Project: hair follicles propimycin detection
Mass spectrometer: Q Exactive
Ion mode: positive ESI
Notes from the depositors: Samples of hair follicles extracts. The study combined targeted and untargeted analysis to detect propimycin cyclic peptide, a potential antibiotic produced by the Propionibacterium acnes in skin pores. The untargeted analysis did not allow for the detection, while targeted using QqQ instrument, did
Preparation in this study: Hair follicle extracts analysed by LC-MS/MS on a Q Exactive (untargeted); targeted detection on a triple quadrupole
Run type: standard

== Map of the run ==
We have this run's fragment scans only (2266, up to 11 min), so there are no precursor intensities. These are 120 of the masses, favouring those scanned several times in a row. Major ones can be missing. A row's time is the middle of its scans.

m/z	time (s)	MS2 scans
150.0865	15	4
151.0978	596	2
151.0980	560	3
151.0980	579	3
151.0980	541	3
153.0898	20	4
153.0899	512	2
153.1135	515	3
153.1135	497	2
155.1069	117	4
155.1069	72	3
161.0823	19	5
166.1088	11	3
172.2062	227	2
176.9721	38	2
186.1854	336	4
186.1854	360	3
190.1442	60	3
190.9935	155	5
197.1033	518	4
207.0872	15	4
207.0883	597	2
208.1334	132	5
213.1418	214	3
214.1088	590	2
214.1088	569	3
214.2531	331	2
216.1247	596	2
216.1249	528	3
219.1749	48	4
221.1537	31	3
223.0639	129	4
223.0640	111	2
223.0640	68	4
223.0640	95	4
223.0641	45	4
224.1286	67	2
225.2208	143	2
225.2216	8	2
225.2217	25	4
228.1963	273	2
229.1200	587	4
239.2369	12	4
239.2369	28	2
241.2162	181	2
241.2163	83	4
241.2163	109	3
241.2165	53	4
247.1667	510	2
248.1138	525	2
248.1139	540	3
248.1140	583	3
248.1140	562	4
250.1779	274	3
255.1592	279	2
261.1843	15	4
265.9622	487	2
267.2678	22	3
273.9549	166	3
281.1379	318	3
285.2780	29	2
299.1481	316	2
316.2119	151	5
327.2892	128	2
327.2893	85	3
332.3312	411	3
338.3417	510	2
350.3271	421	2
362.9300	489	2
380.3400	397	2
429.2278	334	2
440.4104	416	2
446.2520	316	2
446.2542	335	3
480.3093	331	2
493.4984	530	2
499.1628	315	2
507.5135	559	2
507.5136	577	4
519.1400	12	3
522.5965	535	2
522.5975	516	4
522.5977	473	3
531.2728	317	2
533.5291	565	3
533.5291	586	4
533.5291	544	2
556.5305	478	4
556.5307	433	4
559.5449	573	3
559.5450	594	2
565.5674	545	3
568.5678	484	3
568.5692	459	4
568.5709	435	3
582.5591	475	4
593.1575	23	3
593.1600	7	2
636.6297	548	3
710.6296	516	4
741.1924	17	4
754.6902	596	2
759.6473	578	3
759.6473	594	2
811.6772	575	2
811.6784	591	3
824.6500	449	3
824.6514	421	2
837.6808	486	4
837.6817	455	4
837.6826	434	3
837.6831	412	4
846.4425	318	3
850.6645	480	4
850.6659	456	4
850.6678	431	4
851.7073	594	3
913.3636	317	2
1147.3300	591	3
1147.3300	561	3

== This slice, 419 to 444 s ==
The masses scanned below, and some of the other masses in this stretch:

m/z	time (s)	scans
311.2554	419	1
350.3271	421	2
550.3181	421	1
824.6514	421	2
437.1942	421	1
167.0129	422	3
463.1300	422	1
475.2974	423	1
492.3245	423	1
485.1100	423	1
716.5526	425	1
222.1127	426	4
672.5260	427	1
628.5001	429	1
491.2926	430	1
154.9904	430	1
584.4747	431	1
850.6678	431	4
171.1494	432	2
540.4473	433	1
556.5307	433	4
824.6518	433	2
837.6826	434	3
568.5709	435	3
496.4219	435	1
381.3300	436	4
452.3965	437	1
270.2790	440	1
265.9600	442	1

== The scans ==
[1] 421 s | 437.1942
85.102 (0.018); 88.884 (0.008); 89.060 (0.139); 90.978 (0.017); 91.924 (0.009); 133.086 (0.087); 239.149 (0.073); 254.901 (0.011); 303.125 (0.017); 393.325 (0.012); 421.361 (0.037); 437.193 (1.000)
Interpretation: Composition C24H30NaO6+; not identified further. Another ion of the same compound would help confirm this.
Annotated peaks:
  85.102 C6H13+
  239.149 C10H23O6+
  303.125 C17H19O5+
  437.193 C24H30NaO6+ precursor

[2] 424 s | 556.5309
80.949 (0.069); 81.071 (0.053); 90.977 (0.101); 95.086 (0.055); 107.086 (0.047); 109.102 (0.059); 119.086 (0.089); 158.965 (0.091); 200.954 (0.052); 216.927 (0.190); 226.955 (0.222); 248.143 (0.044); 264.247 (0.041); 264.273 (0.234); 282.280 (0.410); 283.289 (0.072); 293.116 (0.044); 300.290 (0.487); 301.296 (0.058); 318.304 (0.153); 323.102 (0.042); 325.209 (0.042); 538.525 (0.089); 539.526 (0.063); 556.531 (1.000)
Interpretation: Likely the lipid Cer 34:0;O3 (C34H69NO4, [M+H]+).
Annotated peaks:
  81.071 C6H9+
  95.086 C7H11+
  107.086 C8H11+
  109.102 C8H13+
  119.086 C9H11+
  282.280 C18H36NO+
  300.290 C18H38NO2+
  556.531 C34H70NO4+ precursor

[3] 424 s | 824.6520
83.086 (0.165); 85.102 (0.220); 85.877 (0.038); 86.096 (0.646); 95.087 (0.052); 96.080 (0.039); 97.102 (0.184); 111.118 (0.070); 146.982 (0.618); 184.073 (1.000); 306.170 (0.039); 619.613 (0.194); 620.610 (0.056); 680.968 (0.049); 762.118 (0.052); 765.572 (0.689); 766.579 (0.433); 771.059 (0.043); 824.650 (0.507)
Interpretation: Tentatively the lipid PC O-40:4 (C48H90NO7P, [M+H]+). Another ion of the same compound would help confirm this.
Annotated peaks:
  83.086 C6H11+
  85.102 C6H13+
  86.096 C5H12N+
  95.087 C7H11+
  97.102 C7H13+
  111.118 C8H15+
  184.073 C5H15NO4P+
  619.613 C45H79+
  766.579 C44H81NO7P+
  824.650 C48H91NO7P+ precursor

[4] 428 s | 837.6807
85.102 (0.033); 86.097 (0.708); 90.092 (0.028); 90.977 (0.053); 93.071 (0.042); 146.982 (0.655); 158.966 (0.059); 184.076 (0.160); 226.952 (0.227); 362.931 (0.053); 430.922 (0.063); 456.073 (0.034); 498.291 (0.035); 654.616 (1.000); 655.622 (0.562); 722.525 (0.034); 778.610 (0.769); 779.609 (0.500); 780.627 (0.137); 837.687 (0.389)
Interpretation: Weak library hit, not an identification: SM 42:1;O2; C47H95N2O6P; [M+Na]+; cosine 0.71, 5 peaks. No formula scored well. Losses from the precursor: C3H9N to 778.610. Fragments with one fitting formula: 86.097 C5H12N+.

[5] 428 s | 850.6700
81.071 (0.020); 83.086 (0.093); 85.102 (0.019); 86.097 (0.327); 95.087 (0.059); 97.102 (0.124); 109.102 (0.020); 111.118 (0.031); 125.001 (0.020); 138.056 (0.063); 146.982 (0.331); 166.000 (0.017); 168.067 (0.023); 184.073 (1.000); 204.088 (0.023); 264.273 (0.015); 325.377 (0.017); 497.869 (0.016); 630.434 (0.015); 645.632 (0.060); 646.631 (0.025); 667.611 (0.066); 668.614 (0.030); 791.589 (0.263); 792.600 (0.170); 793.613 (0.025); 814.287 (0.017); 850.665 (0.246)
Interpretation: Tentatively the lipid PC O-42:5 (C50H92NO7P, [M+H]+).
Annotated peaks:
  83.086 C6H11+
  86.097 C5H12N+
  95.087 C7H11+
  97.102 C7H13+
  184.073 C5H15NO4P+
  791.589 C47H84O7P+
  850.665 C50H93NO7P+ precursor

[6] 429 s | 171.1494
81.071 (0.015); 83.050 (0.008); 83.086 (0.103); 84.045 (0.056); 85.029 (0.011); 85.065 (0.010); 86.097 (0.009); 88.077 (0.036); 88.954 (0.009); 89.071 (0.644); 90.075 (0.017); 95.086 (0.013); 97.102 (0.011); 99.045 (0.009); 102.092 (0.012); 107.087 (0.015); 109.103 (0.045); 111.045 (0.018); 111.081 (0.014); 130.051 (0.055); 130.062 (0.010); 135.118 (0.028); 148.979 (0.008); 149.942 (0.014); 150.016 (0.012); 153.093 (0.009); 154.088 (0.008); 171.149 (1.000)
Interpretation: C9H19N2O+; most likely C9H18N2O as [M+H]+. No structure assigned.
Ranked candidates for C9H18N2O [M+H]+:
  0.12 3-Cyclohexyl-1,1-dimethylurea, CN(C)C(=O)NC1CCCCC1
  0.05 1-Cyclohexyl-3-ethylurea, CCNC(=O)NC1CCCCC1
  0.83 other
Annotated peaks:
  83.086 C6H11+
  84.045 C4H6NO+
  88.077 C4H10NO+
  89.071 C3H9N2O+
  109.103 C8H13+
  171.149 C9H19N2O+ precursor

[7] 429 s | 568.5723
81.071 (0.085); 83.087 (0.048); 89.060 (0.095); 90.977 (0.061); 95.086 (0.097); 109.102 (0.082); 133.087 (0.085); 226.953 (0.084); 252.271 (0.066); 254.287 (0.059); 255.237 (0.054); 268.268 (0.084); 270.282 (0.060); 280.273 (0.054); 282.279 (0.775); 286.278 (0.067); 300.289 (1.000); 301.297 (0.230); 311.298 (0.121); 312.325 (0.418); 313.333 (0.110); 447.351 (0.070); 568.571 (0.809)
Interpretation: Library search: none. No formula scored well. Fragments with one fitting formula: 109.102 C8H13+, 95.086 C7H11+, 89.060 C4H9O2+, 81.071 C6H9+.

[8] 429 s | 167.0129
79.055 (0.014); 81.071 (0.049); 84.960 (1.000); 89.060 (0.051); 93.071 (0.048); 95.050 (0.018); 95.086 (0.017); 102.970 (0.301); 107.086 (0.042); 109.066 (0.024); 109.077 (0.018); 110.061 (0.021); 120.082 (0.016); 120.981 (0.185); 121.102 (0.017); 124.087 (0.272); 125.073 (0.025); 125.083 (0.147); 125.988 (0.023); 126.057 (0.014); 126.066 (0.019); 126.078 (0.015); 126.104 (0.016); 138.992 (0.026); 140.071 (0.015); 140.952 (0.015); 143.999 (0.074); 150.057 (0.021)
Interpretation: Likely calcium adduct ion: CaC5H7N2O2+.

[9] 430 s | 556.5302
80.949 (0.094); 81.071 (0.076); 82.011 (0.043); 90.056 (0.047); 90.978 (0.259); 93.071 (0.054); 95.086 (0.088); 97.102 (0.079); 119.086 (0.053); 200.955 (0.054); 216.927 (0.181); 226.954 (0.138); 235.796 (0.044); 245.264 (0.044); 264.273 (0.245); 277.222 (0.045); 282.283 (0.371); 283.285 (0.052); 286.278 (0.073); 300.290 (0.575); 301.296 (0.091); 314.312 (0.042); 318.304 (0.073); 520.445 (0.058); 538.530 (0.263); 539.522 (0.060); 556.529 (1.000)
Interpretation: Tentatively the lipid Cer 34:0;O3 (C34H69NO4, [M+H]+).

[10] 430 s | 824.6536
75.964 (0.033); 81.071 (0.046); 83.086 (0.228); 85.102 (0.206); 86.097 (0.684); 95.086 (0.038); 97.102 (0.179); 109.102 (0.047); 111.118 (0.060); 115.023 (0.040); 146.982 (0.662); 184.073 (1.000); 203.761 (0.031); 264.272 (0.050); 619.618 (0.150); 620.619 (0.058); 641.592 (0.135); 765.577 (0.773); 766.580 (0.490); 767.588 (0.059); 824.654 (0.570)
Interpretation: Tentatively the lipid PC O-40:4 (C48H90NO7P, [M+H]+). Another ion of the same compound would help confirm this.
Annotated peaks:
  81.071 C6H9+
  83.086 C6H11+
  85.102 C6H13+
  86.097 C5H12N+
  97.102 C7H13+
  109.102 C8H13+
  111.118 C8H15+
  184.073 C5H15NO4P+
  619.618 C45H79+
  765.577 C45H82O7P+
  766.580 C44H81NO7P+
  824.654 C48H91NO7P+ precursor

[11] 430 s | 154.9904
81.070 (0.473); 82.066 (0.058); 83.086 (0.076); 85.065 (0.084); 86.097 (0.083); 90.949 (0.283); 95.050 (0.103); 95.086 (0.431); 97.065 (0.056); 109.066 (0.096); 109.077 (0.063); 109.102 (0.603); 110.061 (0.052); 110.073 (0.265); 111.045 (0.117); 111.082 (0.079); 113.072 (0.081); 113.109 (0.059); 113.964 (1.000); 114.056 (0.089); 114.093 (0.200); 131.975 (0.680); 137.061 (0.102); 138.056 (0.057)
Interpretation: Likely iron adduct ion: FeC4H7N2O+.

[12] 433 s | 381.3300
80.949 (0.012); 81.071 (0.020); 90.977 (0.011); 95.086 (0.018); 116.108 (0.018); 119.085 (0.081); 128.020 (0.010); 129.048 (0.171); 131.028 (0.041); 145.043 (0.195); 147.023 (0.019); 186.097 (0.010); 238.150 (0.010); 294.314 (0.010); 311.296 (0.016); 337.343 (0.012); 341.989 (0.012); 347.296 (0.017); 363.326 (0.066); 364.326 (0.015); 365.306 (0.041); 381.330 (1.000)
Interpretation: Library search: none. No formula scored well. Fragments with one fitting formula: 119.085 C9H11+, 116.108 C6H14NO+, 95.086 C7H11+, 81.071 C6H9+.

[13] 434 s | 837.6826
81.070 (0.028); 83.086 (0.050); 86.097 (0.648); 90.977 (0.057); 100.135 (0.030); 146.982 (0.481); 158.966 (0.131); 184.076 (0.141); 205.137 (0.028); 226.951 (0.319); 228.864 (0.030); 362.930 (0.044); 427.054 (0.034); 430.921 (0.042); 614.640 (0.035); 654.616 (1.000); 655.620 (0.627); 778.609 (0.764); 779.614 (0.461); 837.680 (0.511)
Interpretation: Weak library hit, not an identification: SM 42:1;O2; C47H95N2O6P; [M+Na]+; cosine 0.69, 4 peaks. No formula scored well. Losses from the precursor: C3H9N to 778.609. Fragments with one fitting formula: 86.097 C5H12N+.

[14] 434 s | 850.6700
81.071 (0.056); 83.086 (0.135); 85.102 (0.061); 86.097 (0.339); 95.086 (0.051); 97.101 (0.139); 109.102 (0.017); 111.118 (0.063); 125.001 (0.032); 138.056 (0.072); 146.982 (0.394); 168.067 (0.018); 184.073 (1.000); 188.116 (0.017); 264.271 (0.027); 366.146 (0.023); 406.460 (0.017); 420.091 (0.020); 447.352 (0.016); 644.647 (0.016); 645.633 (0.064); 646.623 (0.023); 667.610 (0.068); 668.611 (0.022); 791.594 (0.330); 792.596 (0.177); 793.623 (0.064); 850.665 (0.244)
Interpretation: Tentatively the lipid PC O-42:5 (C50H92NO7P, [M+H]+).
Annotated peaks:
  81.071 C6H9+
  83.086 C6H11+
  85.102 C6H13+
  86.097 C5H12N+
  95.086 C7H11+
  97.101 C7H13+
  111.118 C8H15+
  184.073 C5H15NO4P+
  791.594 C47H84O7P+
  792.596 C46H83NO7P+
  850.665 C50H93NO7P+ precursor

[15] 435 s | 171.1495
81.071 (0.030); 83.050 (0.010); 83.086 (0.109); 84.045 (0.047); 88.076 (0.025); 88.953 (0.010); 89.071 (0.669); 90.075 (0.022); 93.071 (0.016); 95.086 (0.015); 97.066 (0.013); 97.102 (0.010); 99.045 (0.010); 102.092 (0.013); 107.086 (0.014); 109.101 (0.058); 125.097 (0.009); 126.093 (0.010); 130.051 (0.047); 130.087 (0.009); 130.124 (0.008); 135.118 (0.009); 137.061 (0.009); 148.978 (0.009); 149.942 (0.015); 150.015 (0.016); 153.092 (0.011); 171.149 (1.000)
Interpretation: C9H19N2O+; most likely C9H18N2O as [M+H]+. No structure assigned.
Ranked candidates for C9H18N2O [M+H]+:
  0.12 3-Cyclohexyl-1,1-dimethylurea, CN(C)C(=O)NC1CCCCC1
  0.05 1-Cyclohexyl-3-ethylurea, CCNC(=O)NC1CCCCC1
  0.83 other
Annotated peaks:
  81.071 C6H9+
  83.086 C6H11+
  84.045 C4H6NO+
  89.071 C3H9N2O+
  109.101 C8H13+
  171.149 C9H19N2O+ precursor

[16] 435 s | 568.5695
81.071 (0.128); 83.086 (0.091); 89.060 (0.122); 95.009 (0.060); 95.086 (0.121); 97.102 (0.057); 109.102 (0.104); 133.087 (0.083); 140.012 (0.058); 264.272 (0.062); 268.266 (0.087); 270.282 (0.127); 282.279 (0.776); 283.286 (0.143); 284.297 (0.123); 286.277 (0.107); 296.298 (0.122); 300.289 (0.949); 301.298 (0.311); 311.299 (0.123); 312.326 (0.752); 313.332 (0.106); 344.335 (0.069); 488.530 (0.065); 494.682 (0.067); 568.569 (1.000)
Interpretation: Likely the lipid Cer 36:0;O2 (C36H73NO3, [M+H]+). This scan alone may not settle the call.
Annotated peaks:
  81.071 C6H9+
  83.086 C6H11+
  95.086 C7H11+
  97.102 C7H13+
  109.102 C8H13+
  282.279 C18H36NO+
  284.297 C18H38NO+
  286.277 C17H36NO2+
  300.289 C18H38NO2+
  312.326 C20H42NO+
  568.569 C36H74NO3+ precursor

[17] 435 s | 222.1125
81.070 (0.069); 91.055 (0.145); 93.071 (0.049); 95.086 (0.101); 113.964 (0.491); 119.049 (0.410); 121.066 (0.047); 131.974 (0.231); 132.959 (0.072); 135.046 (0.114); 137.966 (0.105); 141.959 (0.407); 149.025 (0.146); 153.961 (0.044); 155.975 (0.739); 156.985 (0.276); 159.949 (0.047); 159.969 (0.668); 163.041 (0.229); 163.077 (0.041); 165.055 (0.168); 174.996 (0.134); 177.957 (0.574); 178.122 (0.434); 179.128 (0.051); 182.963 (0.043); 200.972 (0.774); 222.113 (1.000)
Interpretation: Composition C12H16NO3+; not identified further. This scan alone may not settle the call. Much of the strong signal is not assigned to this ion.

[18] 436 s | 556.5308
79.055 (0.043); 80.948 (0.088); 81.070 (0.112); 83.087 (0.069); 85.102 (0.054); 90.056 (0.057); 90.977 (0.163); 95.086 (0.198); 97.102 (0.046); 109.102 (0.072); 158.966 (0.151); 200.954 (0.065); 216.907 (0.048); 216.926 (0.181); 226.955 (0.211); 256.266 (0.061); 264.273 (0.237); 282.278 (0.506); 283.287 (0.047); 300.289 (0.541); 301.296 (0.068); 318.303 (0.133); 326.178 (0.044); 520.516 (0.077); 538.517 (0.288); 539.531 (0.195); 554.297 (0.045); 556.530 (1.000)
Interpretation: Tentatively the lipid Cer 34:0;O3 (C34H69NO4, [M+H]+).
Annotated peaks:
  79.055 C6H7+
  81.070 C6H9+
  83.087 C6H11+
  85.102 C6H13+
  90.056 C3H8NO2+
  95.086 C7H11+
  97.102 C7H13+
  109.102 C8H13+
  282.278 C18H36NO+
  300.289 C18H38NO2+
  538.517 C34H68NO3+
  556.530 C34H70NO4+ precursor

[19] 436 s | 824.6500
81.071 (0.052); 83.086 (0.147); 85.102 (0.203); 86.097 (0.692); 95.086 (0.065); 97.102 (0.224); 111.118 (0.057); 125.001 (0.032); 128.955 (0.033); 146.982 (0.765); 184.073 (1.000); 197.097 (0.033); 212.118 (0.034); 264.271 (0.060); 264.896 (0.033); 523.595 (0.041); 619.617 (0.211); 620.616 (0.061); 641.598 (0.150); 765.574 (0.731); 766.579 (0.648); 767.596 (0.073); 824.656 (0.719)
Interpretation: Tentatively the lipid PC O-40:4 (C48H90NO7P, [M+H]+). Another ion of the same compound would help confirm this.
Annotated peaks:
  81.071 C6H9+
  83.086 C6H11+
  85.102 C6H13+
  86.097 C5H12N+
  95.086 C7H11+
  97.102 C7H13+
  111.118 C8H15+
  184.073 C5H15NO4P+
  264.271 C18H34N+
  619.617 C45H79+
  620.616 C44H78N+
  765.574 C45H82O7P+
  766.579 C44H81NO7P+
  767.596 C45H84O7P+
  824.656 C48H91NO7P+ precursor

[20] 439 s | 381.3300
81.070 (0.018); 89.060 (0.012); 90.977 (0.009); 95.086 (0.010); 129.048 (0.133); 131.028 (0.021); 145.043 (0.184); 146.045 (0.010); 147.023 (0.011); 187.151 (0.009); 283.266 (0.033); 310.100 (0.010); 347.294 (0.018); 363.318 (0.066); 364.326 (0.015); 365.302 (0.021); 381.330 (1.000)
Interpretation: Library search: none. No formula scored well. Losses from the precursor: H2O to 363.318. Fragments with one fitting formula: 95.086 C7H11+, 89.060 C4H9O2+, 81.070 C6H9+.

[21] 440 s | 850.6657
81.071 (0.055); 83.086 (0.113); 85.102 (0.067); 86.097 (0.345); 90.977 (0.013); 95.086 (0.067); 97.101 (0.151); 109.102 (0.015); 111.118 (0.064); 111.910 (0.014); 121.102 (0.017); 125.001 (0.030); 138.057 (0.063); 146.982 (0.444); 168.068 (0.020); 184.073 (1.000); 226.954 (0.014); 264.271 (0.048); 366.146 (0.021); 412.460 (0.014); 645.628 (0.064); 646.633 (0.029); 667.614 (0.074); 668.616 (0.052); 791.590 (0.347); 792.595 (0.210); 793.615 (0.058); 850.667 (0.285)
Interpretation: Tentatively the lipid PC O-42:5 (C50H92NO7P, [M+H]+).
Annotated peaks:
  81.071 C6H9+
  83.086 C6H11+
  85.102 C6H13+
  86.097 C5H12N+
  95.086 C7H11+
  97.101 C7H13+
  111.118 C8H15+
  184.073 C5H15NO4P+
  645.628 C40H86O3P+
  791.590 C47H84O7P+
  792.595 C46H83NO7P+
  793.615 C47H86O7P+
  850.667 C50H93NO7P+ precursor

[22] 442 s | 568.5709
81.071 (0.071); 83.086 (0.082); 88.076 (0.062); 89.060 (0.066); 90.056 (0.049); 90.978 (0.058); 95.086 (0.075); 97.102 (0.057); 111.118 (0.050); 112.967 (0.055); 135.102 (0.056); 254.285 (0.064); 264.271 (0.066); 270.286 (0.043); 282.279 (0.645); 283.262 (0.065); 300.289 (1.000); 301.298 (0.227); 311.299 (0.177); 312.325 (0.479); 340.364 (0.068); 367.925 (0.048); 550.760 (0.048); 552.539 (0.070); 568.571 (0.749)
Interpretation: Likely the lipid Cer 36:0;O2 (C36H73NO3, [M+H]+).
Annotated peaks:
  81.071 C6H9+
  83.086 C6H11+
  88.076 C4H10NO+
  90.056 C3H8NO2+
  95.086 C7H11+
  97.102 C7H13+
  111.118 C8H15+
  135.102 C6H15O3+
  254.285 C17H36N+
  264.271 C18H34N+
  282.279 C18H36NO+
  283.262 C18H35O2+
  300.289 C18H38NO2+
  312.325 C20H42NO+
  552.539 C35H70NO3+
  568.571 C36H74NO3+ precursor

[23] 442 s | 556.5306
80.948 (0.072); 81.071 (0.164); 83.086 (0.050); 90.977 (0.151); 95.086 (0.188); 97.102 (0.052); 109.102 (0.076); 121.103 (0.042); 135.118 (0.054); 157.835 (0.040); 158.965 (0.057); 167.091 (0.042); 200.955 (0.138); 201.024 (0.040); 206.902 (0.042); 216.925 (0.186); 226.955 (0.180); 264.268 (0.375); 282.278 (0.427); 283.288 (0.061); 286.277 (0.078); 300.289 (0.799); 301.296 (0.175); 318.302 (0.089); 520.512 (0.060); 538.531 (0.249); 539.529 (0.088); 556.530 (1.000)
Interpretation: Tentatively the lipid Cer 34:0;O3 (C34H69NO4, [M+H]+).
Annotated peaks:
  81.071 C6H9+
  83.086 C6H11+
  95.086 C7H11+
  97.102 C7H13+
  109.102 C8H13+
  121.103 C9H13+
  135.118 C10H15+
  264.268 C18H34N+
  282.278 C18H36NO+
  300.289 C18H38NO2+
  318.302 C18H40NO3+
  520.512 C34H66NO2+
  556.530 C34H70NO4+ precursor

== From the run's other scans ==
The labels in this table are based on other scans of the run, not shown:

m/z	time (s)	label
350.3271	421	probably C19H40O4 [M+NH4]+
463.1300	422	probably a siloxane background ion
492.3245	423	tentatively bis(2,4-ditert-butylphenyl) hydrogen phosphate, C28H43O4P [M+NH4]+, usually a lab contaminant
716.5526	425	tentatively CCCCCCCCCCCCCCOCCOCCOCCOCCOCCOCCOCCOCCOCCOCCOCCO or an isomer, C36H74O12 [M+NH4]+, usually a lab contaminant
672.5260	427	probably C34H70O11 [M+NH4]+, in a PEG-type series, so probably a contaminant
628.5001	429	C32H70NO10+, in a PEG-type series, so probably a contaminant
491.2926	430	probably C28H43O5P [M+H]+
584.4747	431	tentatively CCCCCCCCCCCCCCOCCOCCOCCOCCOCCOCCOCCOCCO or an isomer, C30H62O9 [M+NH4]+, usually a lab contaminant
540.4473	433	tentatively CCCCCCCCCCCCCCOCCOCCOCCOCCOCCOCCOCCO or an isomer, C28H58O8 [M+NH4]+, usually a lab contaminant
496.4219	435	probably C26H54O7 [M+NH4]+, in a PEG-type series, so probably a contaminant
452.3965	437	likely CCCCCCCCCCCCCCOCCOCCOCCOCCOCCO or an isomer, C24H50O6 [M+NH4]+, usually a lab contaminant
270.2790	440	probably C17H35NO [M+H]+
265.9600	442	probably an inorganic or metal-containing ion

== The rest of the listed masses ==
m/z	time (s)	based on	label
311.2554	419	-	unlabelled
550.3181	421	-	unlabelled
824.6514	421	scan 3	tentatively PC O-40:4, C48H90NO7P [M+H]+
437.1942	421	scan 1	probably C24H30NaO6+
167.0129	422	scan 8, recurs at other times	probably a calcium adduct ion (perhaps background, or a peak's tail)
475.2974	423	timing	probably [M+H]+ of the molecule that gives 492.3245 (C28H43O4P), usually a lab contaminant
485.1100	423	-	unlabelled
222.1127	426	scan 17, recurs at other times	probably C12H16NO3+ (the spectrum may be mixed) (perhaps background, or a peak's tail)
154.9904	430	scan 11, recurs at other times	probably an iron adduct ion (perhaps background, or a peak's tail)
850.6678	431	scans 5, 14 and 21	tentatively PC O-42:5, C50H92NO7P [M+H]+
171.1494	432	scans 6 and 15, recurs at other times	probably C9H18N2O [M+H]+ (perhaps background, or a peak's tail)
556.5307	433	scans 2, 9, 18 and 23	likely Cer 34:0;O3, C34H69NO4 [M+H]+
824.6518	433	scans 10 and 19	tentatively PC O-40:4, C48H90NO7P [M+H]+
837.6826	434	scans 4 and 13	unlabelled
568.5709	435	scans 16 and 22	likely Cer 36:0;O2, C36H73NO3 [M+H]+
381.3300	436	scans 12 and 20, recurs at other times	unlabelled (perhaps background, or a peak's tail)

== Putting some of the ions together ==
- At 423 s, 2 masses probably come from one molecule, tentatively bis(2,4-ditert-butylphenyl) hydrogen phosphate (C28H43O4P), usually a lab contaminant: 492.3245 [M+NH4]+ and 475.2974 [M+H]+.